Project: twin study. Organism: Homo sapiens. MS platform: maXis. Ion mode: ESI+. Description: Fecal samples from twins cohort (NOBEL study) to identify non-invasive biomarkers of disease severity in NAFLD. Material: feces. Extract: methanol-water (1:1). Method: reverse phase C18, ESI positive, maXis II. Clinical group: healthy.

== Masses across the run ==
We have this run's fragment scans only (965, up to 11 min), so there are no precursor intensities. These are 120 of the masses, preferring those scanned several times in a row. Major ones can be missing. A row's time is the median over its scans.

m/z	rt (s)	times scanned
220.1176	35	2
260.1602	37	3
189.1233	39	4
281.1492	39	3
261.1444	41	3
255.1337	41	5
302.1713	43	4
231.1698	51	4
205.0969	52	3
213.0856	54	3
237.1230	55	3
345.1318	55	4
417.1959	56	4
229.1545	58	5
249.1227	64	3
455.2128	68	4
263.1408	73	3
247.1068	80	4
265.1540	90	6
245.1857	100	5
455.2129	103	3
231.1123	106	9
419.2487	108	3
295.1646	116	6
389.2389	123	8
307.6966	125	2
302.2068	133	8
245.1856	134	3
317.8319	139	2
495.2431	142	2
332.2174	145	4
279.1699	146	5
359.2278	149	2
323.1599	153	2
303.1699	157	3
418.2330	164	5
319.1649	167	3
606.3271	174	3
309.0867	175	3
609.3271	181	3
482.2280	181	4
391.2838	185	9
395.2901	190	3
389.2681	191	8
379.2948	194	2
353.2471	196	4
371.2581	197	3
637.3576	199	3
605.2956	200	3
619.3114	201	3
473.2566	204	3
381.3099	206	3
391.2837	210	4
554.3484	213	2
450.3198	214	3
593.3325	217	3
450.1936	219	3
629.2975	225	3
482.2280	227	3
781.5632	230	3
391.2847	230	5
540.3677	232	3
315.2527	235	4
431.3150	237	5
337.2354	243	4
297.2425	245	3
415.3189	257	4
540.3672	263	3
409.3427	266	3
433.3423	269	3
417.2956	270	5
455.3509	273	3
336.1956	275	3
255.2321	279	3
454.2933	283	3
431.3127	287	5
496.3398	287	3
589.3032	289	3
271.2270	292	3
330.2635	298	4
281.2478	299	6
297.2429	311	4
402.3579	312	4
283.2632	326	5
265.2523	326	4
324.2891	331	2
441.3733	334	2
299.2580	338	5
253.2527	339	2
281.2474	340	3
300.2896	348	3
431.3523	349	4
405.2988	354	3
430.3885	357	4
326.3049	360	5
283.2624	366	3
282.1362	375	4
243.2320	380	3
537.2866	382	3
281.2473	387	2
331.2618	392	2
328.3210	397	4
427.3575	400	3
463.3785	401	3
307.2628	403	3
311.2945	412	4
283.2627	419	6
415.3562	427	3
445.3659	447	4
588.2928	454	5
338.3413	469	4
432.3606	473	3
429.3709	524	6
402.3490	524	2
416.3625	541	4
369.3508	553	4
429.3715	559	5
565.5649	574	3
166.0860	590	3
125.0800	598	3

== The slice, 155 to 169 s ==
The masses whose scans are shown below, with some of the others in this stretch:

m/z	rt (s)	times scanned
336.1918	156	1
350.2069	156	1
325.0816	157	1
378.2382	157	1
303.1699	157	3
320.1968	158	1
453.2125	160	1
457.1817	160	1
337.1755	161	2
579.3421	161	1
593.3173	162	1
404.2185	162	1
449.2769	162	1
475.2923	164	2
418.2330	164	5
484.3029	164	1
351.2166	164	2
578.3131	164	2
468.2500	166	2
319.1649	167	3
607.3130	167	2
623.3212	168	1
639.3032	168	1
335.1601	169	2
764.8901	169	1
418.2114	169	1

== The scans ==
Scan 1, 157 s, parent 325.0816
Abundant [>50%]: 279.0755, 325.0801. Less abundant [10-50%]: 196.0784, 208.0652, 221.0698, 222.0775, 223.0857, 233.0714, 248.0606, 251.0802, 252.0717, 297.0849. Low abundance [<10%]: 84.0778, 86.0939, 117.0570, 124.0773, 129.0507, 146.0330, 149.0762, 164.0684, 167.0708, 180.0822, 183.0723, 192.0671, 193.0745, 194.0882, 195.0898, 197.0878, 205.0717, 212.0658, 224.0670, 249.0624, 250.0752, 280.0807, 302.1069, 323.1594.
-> Likely formula C17H12N2O5 ([M+H]+, ion C17H13N2O5+). Confidence 0.90.
Structure candidates for C17H12N2O5 [M+H]+, most likely first: O=C(O)c1cc2c([nH]c3ccc(O)cc32)c(-c2ccc(CO)o2)n1 (in silico): 12% | not listed: 88%
Peaks: 221.0698 C14H9N2O+ | 222.0775 C14H10N2O+• | 223.0857 C14H11N2O+ | 233.0714 C15H9N2O+ | 251.0802 C15H11N2O2+ | 279.0755 C16H11N2O3+ | 297.0849 C16H13N2O4+ | 325.0801 C17H13N2O5+ (precursor)

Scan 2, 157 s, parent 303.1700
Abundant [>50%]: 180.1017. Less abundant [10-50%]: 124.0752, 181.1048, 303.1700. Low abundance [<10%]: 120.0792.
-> Tentative composition C17H23N2O3+. Confidence 0.53.
Peaks: 124.0752 C7H10NO+ | 180.1017 C10H14NO2+ | 303.1700 C17H23N2O3+ (precursor)

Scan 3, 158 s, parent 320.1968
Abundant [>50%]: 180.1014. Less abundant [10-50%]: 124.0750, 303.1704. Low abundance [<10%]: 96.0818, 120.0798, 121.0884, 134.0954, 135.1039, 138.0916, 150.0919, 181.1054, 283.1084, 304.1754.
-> Tentative composition C17H26N3O3+. Confidence 0.89.
Peaks: 120.0798 C8H10N+ | 124.0750 C7H10NO+ | 134.0954 C9H12N+ | 138.0916 C8H12NO+ | 180.1014 C10H14NO2+ | 303.1704 C17H23N2O3+

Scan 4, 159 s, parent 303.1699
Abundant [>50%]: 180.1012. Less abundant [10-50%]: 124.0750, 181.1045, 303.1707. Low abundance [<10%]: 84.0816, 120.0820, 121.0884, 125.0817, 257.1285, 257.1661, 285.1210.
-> Tentative composition C17H23N2O3+. Confidence 0.53.
Peaks: 124.0750 C7H10NO+ | 180.1012 C10H14NO2+ | 303.1707 C17H23N2O3+ (precursor)

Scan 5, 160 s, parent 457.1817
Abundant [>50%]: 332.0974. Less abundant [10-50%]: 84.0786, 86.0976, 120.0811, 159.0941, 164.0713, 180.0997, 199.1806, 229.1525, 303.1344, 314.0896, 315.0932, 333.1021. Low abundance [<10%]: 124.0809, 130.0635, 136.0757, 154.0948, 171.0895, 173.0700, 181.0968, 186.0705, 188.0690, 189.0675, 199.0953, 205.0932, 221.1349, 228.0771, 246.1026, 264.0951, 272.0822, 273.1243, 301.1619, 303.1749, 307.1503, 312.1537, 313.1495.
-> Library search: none. Formula: undetermined. Low-mass fragments fit 136.0757 C8H10NO+, 120.0811 C8H10N+. Possible markers: 120.0811 (phenylalanine immonium).

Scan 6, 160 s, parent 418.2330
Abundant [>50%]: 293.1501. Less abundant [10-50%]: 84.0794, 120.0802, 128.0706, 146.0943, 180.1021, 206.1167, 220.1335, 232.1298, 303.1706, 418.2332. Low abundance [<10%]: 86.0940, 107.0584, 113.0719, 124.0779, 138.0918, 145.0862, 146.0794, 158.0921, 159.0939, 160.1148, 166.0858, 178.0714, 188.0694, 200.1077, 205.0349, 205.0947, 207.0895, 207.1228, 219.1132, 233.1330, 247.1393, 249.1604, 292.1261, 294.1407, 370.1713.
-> Tentative composition C22H32N3O5+. Confidence 0.57.
Peaks: 120.0802 C8H10N+ | 128.0706 C6H10NO2+ | 138.0918 C8H12NO+ | 145.0862 C7H13O3+ | 158.0921 C6H12N3O2+ | 166.0858 C9H12NO2+ | 178.0714 C6H12NO5+ | 180.1021 C10H14NO2+ | 188.0694 C11H10NO2+ | 206.1167 C12H16NO2+ | 219.1132 C12H15N2O2+ | 220.1335 C13H18NO2+ | 293.1501 C15H21N2O4+ | 303.1706 C17H23N2O3+ | 418.2332 C22H32N3O5+ (precursor)

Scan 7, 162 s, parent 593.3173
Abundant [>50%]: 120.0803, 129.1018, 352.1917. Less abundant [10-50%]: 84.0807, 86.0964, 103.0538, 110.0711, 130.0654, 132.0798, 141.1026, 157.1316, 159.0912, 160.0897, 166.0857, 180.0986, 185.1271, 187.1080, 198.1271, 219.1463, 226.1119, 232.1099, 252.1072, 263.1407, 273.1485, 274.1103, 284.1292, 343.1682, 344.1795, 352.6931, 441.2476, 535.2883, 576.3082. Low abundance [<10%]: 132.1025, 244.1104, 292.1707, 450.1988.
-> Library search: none. Formula: undetermined. Low-mass fragments fit 159.0912 C10H11N2+, 141.1026 C7H13N2O+, 132.0798 C9H10N+, 130.0654 C9H8N+, 129.1018 C6H13N2O+, 120.0803 C8H10N+, 110.0711 C5H8N3+, 103.0538 C8H7+, 86.0964 C5H12N+, 84.0807 C5H10N+. Possible markers: 159.0912 (tryptophan immonium), 130.0654 (indole methylene), 120.0803 (phenylalanine immonium).

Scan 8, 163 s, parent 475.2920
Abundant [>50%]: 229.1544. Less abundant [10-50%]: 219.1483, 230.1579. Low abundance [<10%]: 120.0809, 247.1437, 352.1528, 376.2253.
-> Likely formula C25H38N4O5 ([M+H]+, ion C25H39N4O5+). Confidence 0.99.
Structure candidates for C25H38N4O5 [M+H]+, most likely first: CCC(C)C(NC(=O)C1CCCN1C(=O)C(Cc1ccccc1)NC(=O)C(N)C(C)C)C(=O)O (in silico): 12% | CC(C)CC(NC(=O)C1CCCN1C(=O)C(Cc1ccccc1)NC(=O)C(N)C(C)C)C(=O)O (in silico): 5% | not listed: 83%
Peaks: 120.0809 C8H10N+ | 219.1483 C13H19N2O+ | 229.1544 C11H21N2O3+ | 247.1437 C14H19N2O2+

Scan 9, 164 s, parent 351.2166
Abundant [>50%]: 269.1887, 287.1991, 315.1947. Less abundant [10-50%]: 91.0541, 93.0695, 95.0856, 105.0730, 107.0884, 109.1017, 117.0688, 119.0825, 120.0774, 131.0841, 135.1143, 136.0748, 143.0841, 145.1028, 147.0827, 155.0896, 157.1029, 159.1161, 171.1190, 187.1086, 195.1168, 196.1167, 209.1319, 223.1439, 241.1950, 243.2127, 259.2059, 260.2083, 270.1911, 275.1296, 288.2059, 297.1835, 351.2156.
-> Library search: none. Formula: undetermined. Mass differences fit 2 H2O to 315.1947, 3 H2O to 297.1835. Low-mass fragments fit 159.1161 C12H15+, 95.0856 C7H11+, 93.0695 C7H9+, 91.0541 C7H7+. Possible markers: 91.0541 (benzyl or tropylium).

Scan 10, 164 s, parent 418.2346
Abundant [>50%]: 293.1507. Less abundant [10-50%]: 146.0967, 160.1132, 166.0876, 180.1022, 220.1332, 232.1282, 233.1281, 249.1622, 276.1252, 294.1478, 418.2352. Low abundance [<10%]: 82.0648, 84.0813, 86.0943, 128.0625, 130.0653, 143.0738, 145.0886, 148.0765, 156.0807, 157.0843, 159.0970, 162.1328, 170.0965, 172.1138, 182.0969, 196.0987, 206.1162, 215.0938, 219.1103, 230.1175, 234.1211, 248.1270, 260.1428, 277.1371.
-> Tentative composition C23H28N7O+. Confidence 0.57.
Peaks: 82.0648 C5H8N+ | 84.0813 C5H10N+ | 130.0653 C9H8N+ | 146.0967 C10H12N+ | 156.0807 C11H10N+ | 170.0965 C12H12N+ | 182.0969 C13H12N+ | 260.1428 C19H18N+ | 276.1252 C18H16N2O+• | 293.1507 C16H17N6+ | 294.1478 C17H18N4O+• | 418.2352 C23H28N7O+ (precursor)

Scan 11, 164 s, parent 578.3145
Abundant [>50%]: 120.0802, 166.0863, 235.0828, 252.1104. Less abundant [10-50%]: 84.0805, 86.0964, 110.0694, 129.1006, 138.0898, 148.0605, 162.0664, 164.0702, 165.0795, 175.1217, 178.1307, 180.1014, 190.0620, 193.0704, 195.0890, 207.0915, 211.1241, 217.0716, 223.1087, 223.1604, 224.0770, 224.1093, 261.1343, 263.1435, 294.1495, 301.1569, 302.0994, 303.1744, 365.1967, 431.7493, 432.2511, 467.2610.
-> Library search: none. Formula: undetermined. Low-mass fragments fit 166.0863 C9H12NO2+, 120.0802 C8H10N+, 86.0964 C5H12N+, 84.0805 C5H10N+. Possible markers: 120.0802 (phenylalanine immonium), 86.0964 (leucine or isoleucine immonium), 84.0805 (lysine or pipecolate immonium).

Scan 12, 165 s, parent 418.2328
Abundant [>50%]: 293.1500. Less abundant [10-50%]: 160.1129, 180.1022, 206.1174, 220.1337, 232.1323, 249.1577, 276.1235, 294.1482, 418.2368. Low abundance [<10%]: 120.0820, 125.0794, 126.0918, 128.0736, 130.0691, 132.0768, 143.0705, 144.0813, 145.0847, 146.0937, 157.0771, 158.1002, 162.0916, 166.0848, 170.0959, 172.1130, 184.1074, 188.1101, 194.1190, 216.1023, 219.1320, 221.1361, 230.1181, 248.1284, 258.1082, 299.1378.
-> Tentative composition C22H32N3O5+. A better scan would help confirm this. Confidence 0.73.
Peaks: 132.0768 C4H10N3O2+ | 143.0705 C7H11O3+ | 144.0813 C10H10N+ | 170.0959 C12H12N+ | 180.1022 C10H14NO2+ | 206.1174 C12H16NO2+ | 216.1023 C13H14NO2+ | 220.1337 C13H18NO2+ | 232.1323 C14H18NO2+ | 248.1284 C14H18NO3+ | 276.1235 C15H18NO4+ | 293.1500 C15H21N2O4+ | 294.1482 C19H20NO2+ | 299.1378 C17H19N2O3+ | 418.2368 C22H32N3O5+ (precursor)

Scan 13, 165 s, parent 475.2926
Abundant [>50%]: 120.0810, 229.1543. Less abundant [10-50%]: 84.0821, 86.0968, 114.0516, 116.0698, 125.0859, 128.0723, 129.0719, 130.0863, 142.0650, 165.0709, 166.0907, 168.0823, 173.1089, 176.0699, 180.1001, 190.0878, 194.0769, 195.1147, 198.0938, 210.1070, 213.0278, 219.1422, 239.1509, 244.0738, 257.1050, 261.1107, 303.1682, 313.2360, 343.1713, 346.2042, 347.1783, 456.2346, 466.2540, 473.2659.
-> Tentative composition C25H39N4O5+. A better scan would help confirm this. Confidence 0.73.
Peaks: 86.0968 C5H12N+ | 116.0698 C5H10NO2+ | 120.0810 C8H10N+ | 130.0863 C6H12NO2+ | 142.0650 C10H8N+ | 176.0699 C10H10NO2+ | 180.1001 C8H12N4O+• | 194.0769 C5H12N3O5+ | 210.1070 C6H16N3O5+ | 229.1543 C11H21N2O3+ | 239.1509 C13H21NO3+• | 244.0738 C15H8N4+• | 257.1050 C15H15NO3+• | 261.1107 C15H17O4+ | 303.1682 C17H23N2O3+ | 313.2360 C18H33O4+ | 346.2042 C23H26N2O+•

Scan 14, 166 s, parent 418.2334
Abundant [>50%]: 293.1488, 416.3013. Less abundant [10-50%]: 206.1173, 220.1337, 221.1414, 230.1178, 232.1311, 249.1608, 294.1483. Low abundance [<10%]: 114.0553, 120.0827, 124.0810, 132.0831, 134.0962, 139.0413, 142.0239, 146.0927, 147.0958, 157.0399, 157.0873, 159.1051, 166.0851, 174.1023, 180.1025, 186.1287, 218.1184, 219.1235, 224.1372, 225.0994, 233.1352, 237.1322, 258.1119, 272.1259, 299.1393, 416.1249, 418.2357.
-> Tentative composition C22H32N3O5+. Confidence 0.53.
Structure candidates for C22H31N3O5 [M+H]+, most likely first: O=C(NCC1OC(CC(=O)N2CCc3ccccc32)C(O)C1O)NC1CCCCC1: 10% | not listed: 90%
Peaks: 114.0553 C5H8NO2+ | 134.0962 C9H12N+ | 142.0239 C4H4N3O3+ | 146.0927 C5H12N3O2+ | 166.0851 C9H12NO2+ | 174.1023 C10H12N3+ | 206.1173 C12H16NO2+ | 220.1337 C13H18NO2+ | 230.1178 C14H16NO2+ | 293.1488 C15H21N2O4+ | 294.1483 C19H20NO2+ | 299.1393 C17H19N2O3+ | 418.2357 C22H32N3O5+ (precursor)

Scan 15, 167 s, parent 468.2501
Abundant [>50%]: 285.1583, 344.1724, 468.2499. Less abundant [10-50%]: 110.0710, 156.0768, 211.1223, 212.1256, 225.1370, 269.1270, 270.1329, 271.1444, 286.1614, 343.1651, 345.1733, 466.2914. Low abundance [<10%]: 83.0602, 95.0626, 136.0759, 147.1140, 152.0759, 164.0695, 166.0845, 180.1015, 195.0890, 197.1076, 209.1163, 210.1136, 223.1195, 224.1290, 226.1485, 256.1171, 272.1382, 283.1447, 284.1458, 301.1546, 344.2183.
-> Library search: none. Formula: undetermined. Low-mass fragments fit 110.0710 C5H8N3+, 83.0602 C4H7N2+. Possible markers: 110.0710 (histidine immonium).

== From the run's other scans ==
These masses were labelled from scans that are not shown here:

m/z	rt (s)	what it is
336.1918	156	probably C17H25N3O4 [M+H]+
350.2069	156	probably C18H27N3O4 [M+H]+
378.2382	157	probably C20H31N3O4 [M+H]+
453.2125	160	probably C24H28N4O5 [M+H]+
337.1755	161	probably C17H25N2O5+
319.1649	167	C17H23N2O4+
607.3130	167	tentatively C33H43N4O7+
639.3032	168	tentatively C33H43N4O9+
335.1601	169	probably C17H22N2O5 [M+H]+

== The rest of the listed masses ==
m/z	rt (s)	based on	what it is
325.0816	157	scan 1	probably C17H12N2O5 [M+H]+
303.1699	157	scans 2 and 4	tentatively C17H23N2O3+
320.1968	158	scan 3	tentatively C17H26N3O3+
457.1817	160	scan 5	no label
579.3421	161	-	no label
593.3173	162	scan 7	no label
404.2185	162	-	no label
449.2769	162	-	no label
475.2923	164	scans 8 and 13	probably C25H38N4O5 [M+H]+
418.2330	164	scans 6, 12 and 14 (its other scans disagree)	tentatively C22H32N3O5+
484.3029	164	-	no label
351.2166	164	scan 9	no label
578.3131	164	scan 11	no label
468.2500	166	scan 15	no label
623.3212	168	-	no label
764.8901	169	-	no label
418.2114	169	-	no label